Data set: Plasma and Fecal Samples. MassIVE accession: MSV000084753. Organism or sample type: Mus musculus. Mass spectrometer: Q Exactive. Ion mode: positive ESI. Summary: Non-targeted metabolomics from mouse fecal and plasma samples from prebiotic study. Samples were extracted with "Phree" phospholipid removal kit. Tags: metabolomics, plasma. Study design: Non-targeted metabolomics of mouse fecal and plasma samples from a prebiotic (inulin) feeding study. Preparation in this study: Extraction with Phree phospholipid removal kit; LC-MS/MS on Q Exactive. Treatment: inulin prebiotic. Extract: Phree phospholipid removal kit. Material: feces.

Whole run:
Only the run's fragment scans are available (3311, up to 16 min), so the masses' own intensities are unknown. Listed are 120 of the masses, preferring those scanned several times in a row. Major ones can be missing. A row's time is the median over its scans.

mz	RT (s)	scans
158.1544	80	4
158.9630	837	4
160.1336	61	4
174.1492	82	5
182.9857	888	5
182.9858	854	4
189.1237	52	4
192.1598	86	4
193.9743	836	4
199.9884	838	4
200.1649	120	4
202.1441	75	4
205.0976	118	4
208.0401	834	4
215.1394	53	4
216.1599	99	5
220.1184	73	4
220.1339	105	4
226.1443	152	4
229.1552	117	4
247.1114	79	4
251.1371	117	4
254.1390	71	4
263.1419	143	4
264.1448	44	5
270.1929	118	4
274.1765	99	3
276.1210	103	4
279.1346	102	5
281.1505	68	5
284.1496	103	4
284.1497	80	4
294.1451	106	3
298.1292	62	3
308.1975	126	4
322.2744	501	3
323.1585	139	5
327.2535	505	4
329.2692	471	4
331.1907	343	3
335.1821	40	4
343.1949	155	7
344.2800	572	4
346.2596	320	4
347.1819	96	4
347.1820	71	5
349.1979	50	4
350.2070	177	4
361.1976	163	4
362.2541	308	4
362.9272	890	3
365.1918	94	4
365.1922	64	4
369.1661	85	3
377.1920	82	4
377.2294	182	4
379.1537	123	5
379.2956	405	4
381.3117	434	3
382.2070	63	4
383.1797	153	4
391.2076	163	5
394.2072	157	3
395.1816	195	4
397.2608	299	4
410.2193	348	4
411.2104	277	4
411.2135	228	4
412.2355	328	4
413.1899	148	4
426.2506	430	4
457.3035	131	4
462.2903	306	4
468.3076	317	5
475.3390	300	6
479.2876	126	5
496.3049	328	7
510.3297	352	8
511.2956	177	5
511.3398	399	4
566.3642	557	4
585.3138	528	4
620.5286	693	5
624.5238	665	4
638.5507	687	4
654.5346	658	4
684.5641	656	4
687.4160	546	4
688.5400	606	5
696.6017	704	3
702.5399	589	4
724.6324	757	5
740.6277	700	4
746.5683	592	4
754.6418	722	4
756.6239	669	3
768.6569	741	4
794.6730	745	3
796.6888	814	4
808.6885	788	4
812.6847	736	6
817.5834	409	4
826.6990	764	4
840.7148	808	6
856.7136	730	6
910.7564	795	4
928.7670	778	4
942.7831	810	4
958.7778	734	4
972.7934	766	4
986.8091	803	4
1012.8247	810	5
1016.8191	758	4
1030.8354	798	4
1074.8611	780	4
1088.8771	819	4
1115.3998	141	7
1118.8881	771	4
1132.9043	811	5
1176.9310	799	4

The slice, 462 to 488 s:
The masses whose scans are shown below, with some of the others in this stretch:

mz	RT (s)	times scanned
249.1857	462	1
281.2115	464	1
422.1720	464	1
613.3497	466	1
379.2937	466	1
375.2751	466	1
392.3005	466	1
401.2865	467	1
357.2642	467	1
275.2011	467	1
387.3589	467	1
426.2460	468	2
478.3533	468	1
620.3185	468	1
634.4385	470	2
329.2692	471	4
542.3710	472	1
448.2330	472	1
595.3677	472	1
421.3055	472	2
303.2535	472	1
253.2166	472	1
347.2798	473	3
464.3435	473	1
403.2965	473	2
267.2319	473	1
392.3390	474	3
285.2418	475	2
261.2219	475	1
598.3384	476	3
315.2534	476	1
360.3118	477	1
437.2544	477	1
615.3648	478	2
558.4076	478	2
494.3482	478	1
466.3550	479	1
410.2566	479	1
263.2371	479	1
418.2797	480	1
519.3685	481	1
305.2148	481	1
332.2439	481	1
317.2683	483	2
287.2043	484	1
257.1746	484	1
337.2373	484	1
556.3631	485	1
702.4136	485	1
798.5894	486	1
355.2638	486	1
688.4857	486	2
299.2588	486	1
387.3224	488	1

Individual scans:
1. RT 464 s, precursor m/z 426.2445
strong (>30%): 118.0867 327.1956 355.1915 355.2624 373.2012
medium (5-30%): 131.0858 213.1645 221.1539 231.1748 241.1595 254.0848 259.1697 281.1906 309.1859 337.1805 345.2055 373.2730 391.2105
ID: Small ions: 131.0858 C10H11+, 118.0867 C5H12NO2+. No formula scored well. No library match.

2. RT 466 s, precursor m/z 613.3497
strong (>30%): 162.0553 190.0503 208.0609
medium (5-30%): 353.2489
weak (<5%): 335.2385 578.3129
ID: Tentative formulas, best first: C34H49N2O8+ 0.57. If C34H49N2O8+: assigned ions: 578.3129 C34H44NO7+, 353.2489 C24H33O2+, 335.2385 C24H31O+, 208.0609 C10H10NO4+, 190.0503 C10H8NO3+, 162.0553 C9H8NO2+. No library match.

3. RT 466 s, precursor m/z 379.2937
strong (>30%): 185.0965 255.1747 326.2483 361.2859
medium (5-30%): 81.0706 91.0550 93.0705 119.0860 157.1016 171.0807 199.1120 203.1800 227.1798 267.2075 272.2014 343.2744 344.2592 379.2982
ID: Likely formula C22H38N2O3 ([M+H]+, ion C22H39N2O3+). Confidence 0.84.
Peak formulas, by exact mass: m/z 81.0706 C6H9+; m/z 91.0550 C7H7+; m/z 93.0705 C7H9+; m/z 119.0860 C9H11+; m/z 157.1016 C12H13+; m/z 171.0807 C12H11O+; m/z 185.0965 C13H13O+; m/z 199.1120 C14H15O+; m/z 203.1800 C15H23+; m/z 267.2075 C15H27N2O2+; m/z 326.2483 C22H32NO+; m/z 343.2744 C22H35N2O+; m/z 344.2592 C22H34NO2+; m/z 361.2859 C22H37N2O2+; m/z 379.2982 precursor

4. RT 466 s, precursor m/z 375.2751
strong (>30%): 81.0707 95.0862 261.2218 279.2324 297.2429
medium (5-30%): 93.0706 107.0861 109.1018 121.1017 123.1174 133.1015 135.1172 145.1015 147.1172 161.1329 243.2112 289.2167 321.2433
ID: Likely formula C20H38O6 ([M+H]+, ion C20H39O6+). Confidence 0.99. Likely class: Fatty Acyls.
Peak formulas, by exact mass: m/z 81.0707 C6H9+; m/z 93.0706 C7H9+; m/z 95.0862 C7H11+; m/z 107.0861 C8H11+; m/z 109.1018 C8H13+; m/z 121.1017 C9H13+; m/z 123.1174 C9H15+; m/z 133.1015 C10H13+; m/z 135.1172 C10H15+; m/z 145.1015 C11H13+; m/z 147.1172 C11H15+; m/z 161.1329 C12H17+; m/z 243.2112 C18H27+; m/z 261.2218 C18H29O+; m/z 279.2324 C18H31O2+; m/z 289.2167 C19H29O2+; m/z 297.2429 C18H33O3+; m/z 321.2433 C20H33O3+

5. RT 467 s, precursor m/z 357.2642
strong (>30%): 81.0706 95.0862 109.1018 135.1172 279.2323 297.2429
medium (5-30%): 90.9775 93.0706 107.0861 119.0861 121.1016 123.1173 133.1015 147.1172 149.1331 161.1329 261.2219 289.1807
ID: Comes out with scan 4, and the two masses fit one molecule, C20H38O6, as [M+H]+ there and [M+H-H2O]+ here. That would make the ion C20H37O5+.
Peak formulas, by exact mass: m/z 81.0706 C6H9+; m/z 93.0706 C7H9+; m/z 95.0862 C7H11+; m/z 107.0861 C8H11+; m/z 109.1018 C8H13+; m/z 119.0861 C9H11+; m/z 121.1016 C9H13+; m/z 123.1173 C9H15+; m/z 133.1015 C10H13+; m/z 135.1172 C10H15+; m/z 147.1172 C11H15+; m/z 149.1331 C11H17+; m/z 161.1329 C12H17+; m/z 261.2219 C18H29O+; m/z 279.2323 C18H31O2+; m/z 297.2429 C18H33O3+

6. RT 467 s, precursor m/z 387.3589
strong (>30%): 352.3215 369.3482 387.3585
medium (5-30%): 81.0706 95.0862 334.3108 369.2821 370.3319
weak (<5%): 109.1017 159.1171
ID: Likely formula C22H46N2O3 ([M+H]+, ion C22H47N2O3+). Confidence 0.83.
Peak formulas, by exact mass: m/z 81.0706 C6H9+; m/z 95.0862 C7H11+; m/z 109.1017 C8H13+; m/z 159.1171 C12H15+; m/z 334.3108 C22H40NO+; m/z 352.3215 C22H42NO2+; m/z 369.3482 C22H45N2O2+; m/z 370.3319 C22H44NO3+; m/z 387.3585 precursor
Possible structures for C22H46N2O3 [M+H]+ (probability): 10% CCCCCCCCC(O)C(O)CCCCCCCC(=O)NCCCCN (in silico); 90% none of these

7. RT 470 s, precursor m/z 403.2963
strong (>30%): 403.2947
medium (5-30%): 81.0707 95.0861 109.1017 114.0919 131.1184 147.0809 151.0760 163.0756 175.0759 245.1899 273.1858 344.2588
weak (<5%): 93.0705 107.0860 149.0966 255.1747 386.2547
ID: Ion formula probably C24H39N2O3+. This ion alone may not settle the call. Confidence 0.85.
Peak formulas, by exact mass: m/z 81.0707 C6H9+; m/z 93.0705 C7H9+; m/z 95.0861 C7H11+; m/z 107.0860 C8H11+; m/z 109.1017 C8H13+; m/z 114.0919 C6H12NO+; m/z 131.1184 C6H15N2O+; m/z 147.0809 C10H11O+; m/z 149.0966 C10H13O+; m/z 151.0760 C9H11O2+; m/z 163.0756 C10H11O2+; m/z 175.0759 C11H11O2+; m/z 245.1899 C17H25O+; m/z 255.1747 C18H23O+; m/z 273.1858 C18H25O2+; m/z 344.2588 C22H34NO2+; m/z 403.2947 precursor

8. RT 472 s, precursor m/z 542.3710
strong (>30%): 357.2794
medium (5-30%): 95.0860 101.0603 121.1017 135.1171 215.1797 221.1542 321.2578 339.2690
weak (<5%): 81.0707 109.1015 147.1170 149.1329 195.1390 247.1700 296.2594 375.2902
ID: Likely formula C29H48O8 ([M+NH4]+, ion C29H52NO8+). Some main peaks are unassigned, so the spectrum may be mixed.

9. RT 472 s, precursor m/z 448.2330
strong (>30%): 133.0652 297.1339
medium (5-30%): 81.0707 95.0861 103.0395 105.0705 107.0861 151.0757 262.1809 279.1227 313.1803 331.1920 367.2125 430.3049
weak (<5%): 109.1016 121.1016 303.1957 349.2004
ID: Ion formula probably C24H34NO7+. Confidence 0.56.
Peak formulas, by exact mass: m/z 81.0707 C6H9+; m/z 95.0861 C7H11+; m/z 103.0395 C4H7O3+; m/z 105.0705 C8H9+; m/z 107.0861 C8H11+; m/z 109.1016 C8H13+; m/z 121.1016 C9H13+; m/z 133.0652 C9H9O+; m/z 151.0757 C9H11O2+; m/z 262.1809 C16H24NO2+; m/z 279.1227 C15H19O5+; m/z 297.1339 C15H21O6+; m/z 303.1957 C19H27O3+; m/z 313.1803 C20H25O3+; m/z 331.1920 C20H27O4+; m/z 349.2004 C20H29O5+; m/z 367.2125 C20H31O6+

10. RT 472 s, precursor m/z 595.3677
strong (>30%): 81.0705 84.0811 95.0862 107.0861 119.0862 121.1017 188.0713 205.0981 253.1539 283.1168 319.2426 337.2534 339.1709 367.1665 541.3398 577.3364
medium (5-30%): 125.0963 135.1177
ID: Small ions: 135.1177 C10H15+, 121.1017 C9H13+, 119.0862 C9H11+, 107.0861 C8H11+, 95.0862 C7H11+, 84.0811 C5H10N+, 81.0705 C6H9+. Often a marker: 84.0811 (lysine or pipecolate immonium); isomers are possible. No formula scored well. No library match.

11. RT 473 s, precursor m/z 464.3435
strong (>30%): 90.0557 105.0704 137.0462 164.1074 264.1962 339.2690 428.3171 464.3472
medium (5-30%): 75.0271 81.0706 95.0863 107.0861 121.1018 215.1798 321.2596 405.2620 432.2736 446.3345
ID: Mass differences fit H2O to 446.3345. Small ions: 137.0462 C5H5N4O+, 121.1018 C9H13+, 107.0861 C8H11+, 105.0704 C8H9+, 95.0863 C7H11+, 90.0557 C3H8NO2+, 81.0706 C6H9+. No formula scored well. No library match.

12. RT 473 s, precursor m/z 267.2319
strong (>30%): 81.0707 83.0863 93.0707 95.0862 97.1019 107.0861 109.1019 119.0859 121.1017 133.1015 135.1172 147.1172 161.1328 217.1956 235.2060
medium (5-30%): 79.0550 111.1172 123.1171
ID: Composition C17H31O2+; not identified further. Confidence 1.00.
Peak formulas, by exact mass: m/z 79.0550 C6H7+; m/z 81.0707 C6H9+; m/z 83.0863 C6H11+; m/z 93.0707 C7H9+; m/z 95.0862 C7H11+; m/z 97.1019 C7H13+; m/z 107.0861 C8H11+; m/z 109.1019 C8H13+; m/z 111.1172 C8H15+; m/z 119.0859 C9H11+; m/z 121.1017 C9H13+; m/z 123.1171 C9H15+; m/z 133.1015 C10H13+; m/z 135.1172 C10H15+; m/z 217.1956 C16H25+; m/z 235.2060 C16H27O+

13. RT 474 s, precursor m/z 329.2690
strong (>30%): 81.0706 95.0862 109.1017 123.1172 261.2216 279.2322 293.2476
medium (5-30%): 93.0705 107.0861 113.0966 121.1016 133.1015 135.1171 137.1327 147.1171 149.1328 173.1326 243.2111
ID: Tentatively the lipid FA 18:1;O2 methyl ester (C19H36O4, [M+H]+). Confidence 0.69.
Peak formulas, by exact mass: m/z 81.0706 C6H9+; m/z 93.0705 C7H9+; m/z 95.0862 C7H11+; m/z 107.0861 C8H11+; m/z 109.1017 C8H13+; m/z 113.0966 C7H13O+; m/z 121.1016 C9H13+; m/z 123.1172 C9H15+; m/z 133.1015 C10H13+; m/z 135.1171 C10H15+; m/z 137.1327 C10H17+; m/z 147.1171 C11H15+; m/z 149.1328 C11H17+; m/z 173.1326 C13H17+; m/z 243.2111 C18H27+; m/z 261.2216 C18H29O+; m/z 279.2322 C18H31O2+; m/z 293.2476 C19H33O2+

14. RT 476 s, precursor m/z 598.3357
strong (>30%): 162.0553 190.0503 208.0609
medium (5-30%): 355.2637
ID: Tentative formulas, best first: C27H53NO11P+ 0.66; C34H48NO8+ 0.09. If right, neutral C27H52NO11P, [M+H]+. If C27H53NO11P+: assigned ions: 208.0609 C10H10NO4+, 190.0503 C10H8NO3+, 162.0553 C9H8NO2+. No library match.

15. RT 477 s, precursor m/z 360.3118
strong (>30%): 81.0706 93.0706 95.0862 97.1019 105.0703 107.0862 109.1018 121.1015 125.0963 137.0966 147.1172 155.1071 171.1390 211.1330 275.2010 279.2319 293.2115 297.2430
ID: Ion formula probably C20H42NO4+. Confidence 0.50.
Peak formulas, by exact mass: m/z 81.0706 C6H9+; m/z 93.0706 C7H9+; m/z 95.0862 C7H11+; m/z 97.1019 C7H13+; m/z 105.0703 C8H9+; m/z 107.0862 C8H11+; m/z 109.1018 C8H13+; m/z 121.1015 C9H13+; m/z 125.0963 C8H13O+; m/z 137.0966 C9H13O+; m/z 147.1172 C11H15+; m/z 155.1071 C9H15O2+; m/z 171.1390 C10H19O2+; m/z 279.2319 C18H31O2+; m/z 297.2430 C18H33O3+

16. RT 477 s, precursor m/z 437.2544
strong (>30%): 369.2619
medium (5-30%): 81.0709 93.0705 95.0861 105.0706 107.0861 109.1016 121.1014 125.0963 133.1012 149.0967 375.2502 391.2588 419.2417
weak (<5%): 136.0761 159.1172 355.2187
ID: Small ions: 149.0967 C10H13O+, 133.1012 C10H13+, 121.1014 C9H13+, 109.1016 C8H13+, 107.0861 C8H11+, 105.0706 C8H9+, 95.0861 C7H11+, 93.0705 C7H9+, 81.0709 C6H9+. No formula scored well. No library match.

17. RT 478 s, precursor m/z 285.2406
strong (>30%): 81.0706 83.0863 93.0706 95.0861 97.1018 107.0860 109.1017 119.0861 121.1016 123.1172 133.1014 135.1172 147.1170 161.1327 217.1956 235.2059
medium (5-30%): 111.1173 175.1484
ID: Small ions: 83.0863 C6H11+, 81.0706 C6H9+. No formula scored well. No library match.

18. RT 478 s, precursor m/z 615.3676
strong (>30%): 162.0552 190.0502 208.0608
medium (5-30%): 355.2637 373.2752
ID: Ion formula probably C34H51N2O8+. Confidence 0.65. Likely class: Steroids and steroid derivatives.
Peak formulas, by exact mass: m/z 162.0552 C9H8NO2+; m/z 190.0502 C10H8NO3+; m/z 208.0608 C10H10NO4+; m/z 355.2637 C24H35O2+; m/z 373.2752 C24H37O3+

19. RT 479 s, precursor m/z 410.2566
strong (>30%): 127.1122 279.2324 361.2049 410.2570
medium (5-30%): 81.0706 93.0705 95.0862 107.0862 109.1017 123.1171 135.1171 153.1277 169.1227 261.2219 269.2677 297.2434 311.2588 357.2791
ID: Small ions: 135.1171 C10H15+, 127.1122 C8H15O+, 123.1171 C9H15+, 109.1017 C8H13+, 107.0862 C8H11+, 95.0862 C7H11+, 93.0705 C7H9+, 81.0706 C6H9+. Tentative formulas, best first: C19H40NO6S+ 0.22; C21H37N3O3P+ 0.08. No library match.

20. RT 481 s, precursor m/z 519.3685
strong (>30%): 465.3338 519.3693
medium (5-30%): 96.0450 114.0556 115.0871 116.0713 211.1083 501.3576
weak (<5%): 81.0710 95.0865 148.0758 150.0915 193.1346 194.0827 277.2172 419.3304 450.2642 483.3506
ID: Mass differences fit H2O to 501.3576. Small ions: 116.0713 C5H10NO2+, 115.0871 C5H11N2O+, 114.0556 C5H8NO2+, 96.0450 C5H6NO+, 95.0865 C7H11+. No formula scored well. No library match.

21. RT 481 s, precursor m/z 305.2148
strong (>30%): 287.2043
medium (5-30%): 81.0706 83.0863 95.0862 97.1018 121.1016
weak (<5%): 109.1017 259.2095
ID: Composition C16H33O3S+; not identified further. Confidence 0.96.
Peak formulas, by exact mass: m/z 81.0706 C6H9+; m/z 83.0863 C6H11+; m/z 95.0862 C7H11+; m/z 97.1018 C7H13+; m/z 109.1017 C8H13+; m/z 121.1016 C9H13+; m/z 259.2095 C15H31OS+; m/z 287.2043 C16H31O2S+

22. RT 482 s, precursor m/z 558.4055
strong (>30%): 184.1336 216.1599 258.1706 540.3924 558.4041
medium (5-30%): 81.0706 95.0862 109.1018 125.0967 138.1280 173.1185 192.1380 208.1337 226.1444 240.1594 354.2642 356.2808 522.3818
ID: Small ions: 173.1185 C9H17O3+, 138.1280 C9H16N+, 125.0967 C8H13O+, 109.1018 C8H13+, 95.0862 C7H11+, 81.0706 C6H9+. No formula scored well. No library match.

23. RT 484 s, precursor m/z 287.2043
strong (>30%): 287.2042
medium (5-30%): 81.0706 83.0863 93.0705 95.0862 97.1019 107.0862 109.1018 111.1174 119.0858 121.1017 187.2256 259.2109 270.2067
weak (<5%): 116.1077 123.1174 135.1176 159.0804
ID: Composition C16H31O2S+; not identified further. This ion alone may not settle the call. Confidence 0.95.
Peak formulas, by exact mass: m/z 81.0706 C6H9+; m/z 83.0863 C6H11+; m/z 93.0705 C7H9+; m/z 95.0862 C7H11+; m/z 97.1019 C7H13+; m/z 107.0862 C8H11+; m/z 109.1018 C8H13+; m/z 111.1174 C8H15+; m/z 119.0858 C9H11+; m/z 121.1017 C9H13+; m/z 123.1174 C9H15+; m/z 135.1176 C10H15+; m/z 259.2109 C15H31OS+; m/z 287.2042 precursor

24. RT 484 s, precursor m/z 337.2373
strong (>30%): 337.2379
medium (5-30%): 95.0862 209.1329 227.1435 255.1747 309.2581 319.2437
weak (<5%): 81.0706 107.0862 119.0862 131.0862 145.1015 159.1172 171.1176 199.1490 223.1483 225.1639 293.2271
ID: Ion formula probably C20H33O4+. A better scan would help confirm this. Confidence 0.75.
Peak formulas, by exact mass: m/z 81.0706 C6H9+; m/z 95.0862 C7H11+; m/z 107.0862 C8H11+; m/z 119.0862 C9H11+; m/z 131.0862 C10H11+; m/z 145.1015 C11H13+; m/z 159.1172 C12H15+; m/z 171.1176 C13H15+; m/z 223.1483 C17H19+; m/z 225.1639 C17H21+; m/z 255.1747 C18H23O+; m/z 337.2379 precursor

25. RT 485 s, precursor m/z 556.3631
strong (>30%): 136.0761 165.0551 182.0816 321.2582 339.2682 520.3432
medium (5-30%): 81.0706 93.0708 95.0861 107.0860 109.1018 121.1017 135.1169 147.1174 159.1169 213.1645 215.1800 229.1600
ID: C33H49NO6, seen as [M+H]+. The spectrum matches Tyr-DCA, CC(CCC(=O)NC(Cc1ccc(O)cc1)C(=O)O)C1CCC2C3CCC4CC(O)CCC4(C)C3CC(O)C12C (MSI level 2). Ambiguous: Tyr-HDCA (CC(CCC(=O)NC(Cc1ccc(O)cc1)C(=O)O)C1CCC2C3CC(O)C4CC(O)CCC4(C)C3CCC12C) fits too.
Peak formulas, by exact mass: m/z 81.0706 C6H9+; m/z 93.0708 C7H9+; m/z 95.0861 C7H11+; m/z 107.0860 C8H11+; m/z 109.1018 C8H13+; m/z 121.1017 C9H13+; m/z 135.1169 C10H15+; m/z 136.0761 C8H10NO+; m/z 147.1174 C11H15+; m/z 159.1169 C12H15+; m/z 165.0551 C9H9O3+; m/z 182.0816 C9H12NO3+; m/z 213.1645 C16H21+; m/z 215.1800 C16H23+; m/z 229.1600 C16H21O+; m/z 321.2582 C24H33+; m/z 339.2682 C24H35O+; m/z 520.3432 C33H46NO4+

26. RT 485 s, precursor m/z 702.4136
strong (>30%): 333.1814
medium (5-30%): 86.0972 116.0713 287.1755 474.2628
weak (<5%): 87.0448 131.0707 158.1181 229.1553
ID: Small ions: 116.0713 C5H10NO2+, 86.0972 C5H12N+. No formula scored well. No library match.

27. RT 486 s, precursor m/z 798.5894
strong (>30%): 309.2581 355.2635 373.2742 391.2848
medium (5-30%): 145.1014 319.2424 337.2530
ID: [2M+NH4]+ of C24H38O4; probably 12-Ketolithocholic acid, CC(CCC(=O)O)C1CCC2C3CCC4CC(O)CCC4(C)C3CC(=O)C12C or a near isomer. Confidence 0.78. Likely class: Steroids and steroid derivatives. This ion alone may not settle the call.
Peak formulas, by exact mass: m/z 145.1014 C11H13+; m/z 309.2581 C23H33+; m/z 319.2424 C24H31+; m/z 337.2530 C24H33O+; m/z 355.2635 C24H35O2+; m/z 373.2742 C24H37O3+; m/z 391.2848 C24H39O4+

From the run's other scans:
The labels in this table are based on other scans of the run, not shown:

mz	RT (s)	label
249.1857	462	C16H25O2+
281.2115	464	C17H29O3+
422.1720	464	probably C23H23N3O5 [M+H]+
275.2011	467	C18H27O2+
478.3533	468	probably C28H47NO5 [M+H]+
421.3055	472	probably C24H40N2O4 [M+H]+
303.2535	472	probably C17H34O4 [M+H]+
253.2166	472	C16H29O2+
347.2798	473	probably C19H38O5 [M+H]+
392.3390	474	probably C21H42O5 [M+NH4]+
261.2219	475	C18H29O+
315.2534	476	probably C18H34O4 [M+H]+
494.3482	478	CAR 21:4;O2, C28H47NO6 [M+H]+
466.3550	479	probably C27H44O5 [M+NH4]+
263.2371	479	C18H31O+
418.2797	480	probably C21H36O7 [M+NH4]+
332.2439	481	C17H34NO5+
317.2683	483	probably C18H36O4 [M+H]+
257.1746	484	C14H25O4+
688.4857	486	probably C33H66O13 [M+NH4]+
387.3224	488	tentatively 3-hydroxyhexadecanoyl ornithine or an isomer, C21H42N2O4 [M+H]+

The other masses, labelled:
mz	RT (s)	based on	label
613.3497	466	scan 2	unknown
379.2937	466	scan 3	probably C22H38N2O3 [M+H]+
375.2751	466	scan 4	probably C20H38O6 [M+H]+
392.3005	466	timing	probably [M+NH4]+ of the molecule that gives 375.2751 (C20H38O6)
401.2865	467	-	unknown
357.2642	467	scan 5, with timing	probably [M+H-H2O]+ of the molecule that gives 375.2751 (C20H38O6)
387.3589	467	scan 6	probably C22H46N2O3 [M+H]+
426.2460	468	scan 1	unknown
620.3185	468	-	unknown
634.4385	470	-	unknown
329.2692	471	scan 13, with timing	tentatively FA 18:1;O2 methyl ester, C19H36O4 [M+H]+, though it may just be [M+H-H2O]+ of the molecule that gives 347.2798 (C19H38O5)
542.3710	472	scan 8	probably C29H48O8 [M+NH4]+ (the spectrum may be mixed)
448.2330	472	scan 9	tentatively C24H34NO7+
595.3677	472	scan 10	unknown
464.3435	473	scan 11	unknown
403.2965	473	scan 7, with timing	probably [M+H-H2O]+ of the molecule that gives 421.3055 (C24H40N2O4)
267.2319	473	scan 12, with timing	probably [M+H-2H2O]+ of the molecule that gives 303.2535 (C17H34O4)
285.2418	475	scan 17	unknown
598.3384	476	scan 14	unknown
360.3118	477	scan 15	tentatively C20H42NO4+
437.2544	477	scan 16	unknown
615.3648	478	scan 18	tentatively C34H51N2O8+
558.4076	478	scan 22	unknown
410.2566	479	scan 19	unknown
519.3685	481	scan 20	unknown
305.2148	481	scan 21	C16H33O3S+
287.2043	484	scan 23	probably C16H31O2S+
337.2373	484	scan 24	tentatively C20H33O4+
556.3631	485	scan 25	putatively Tyr-DCA or an isomer, C33H49NO6 [M+H]+
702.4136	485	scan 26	unknown
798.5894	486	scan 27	likely 12-Ketolithocholic acid or an isomer, C24H38O4 [2M+NH4]+
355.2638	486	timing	probably [M+H-2H2O]+ of the molecule that gives 798.5894 (likely 12-Ketolithocholic acid or an isomer)
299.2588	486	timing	probably [M+H-H2O]+ of the molecule that gives 317.2683 (C18H36O4)

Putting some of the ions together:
- At 466 s, 3 masses probably come from one molecule, C20H38O6: 375.2751 [M+H]+, 392.3005 [M+NH4]+ and 357.2642 [M+H-H2O]+.
- At 472 s, 2 masses probably come from one molecule, C24H40N2O4: 421.3055 [M+H]+ and 403.2965 [M+H-H2O]+.
- At 472 s, 2 masses probably come from one molecule, C17H34O4: 303.2535 [M+H]+ and 267.2319 [M+H-2H2O]+.
- At 483 s, 2 masses probably come from one molecule, C18H36O4: 317.2683 [M+H]+ and 299.2588 [M+H-H2O]+.
- At 486 s, 2 masses probably come from one molecule, likely 12-Ketolithocholic acid or an isomer (C24H38O4): 798.5894 [2M+NH4]+ and 355.2638 [M+H-2H2O]+.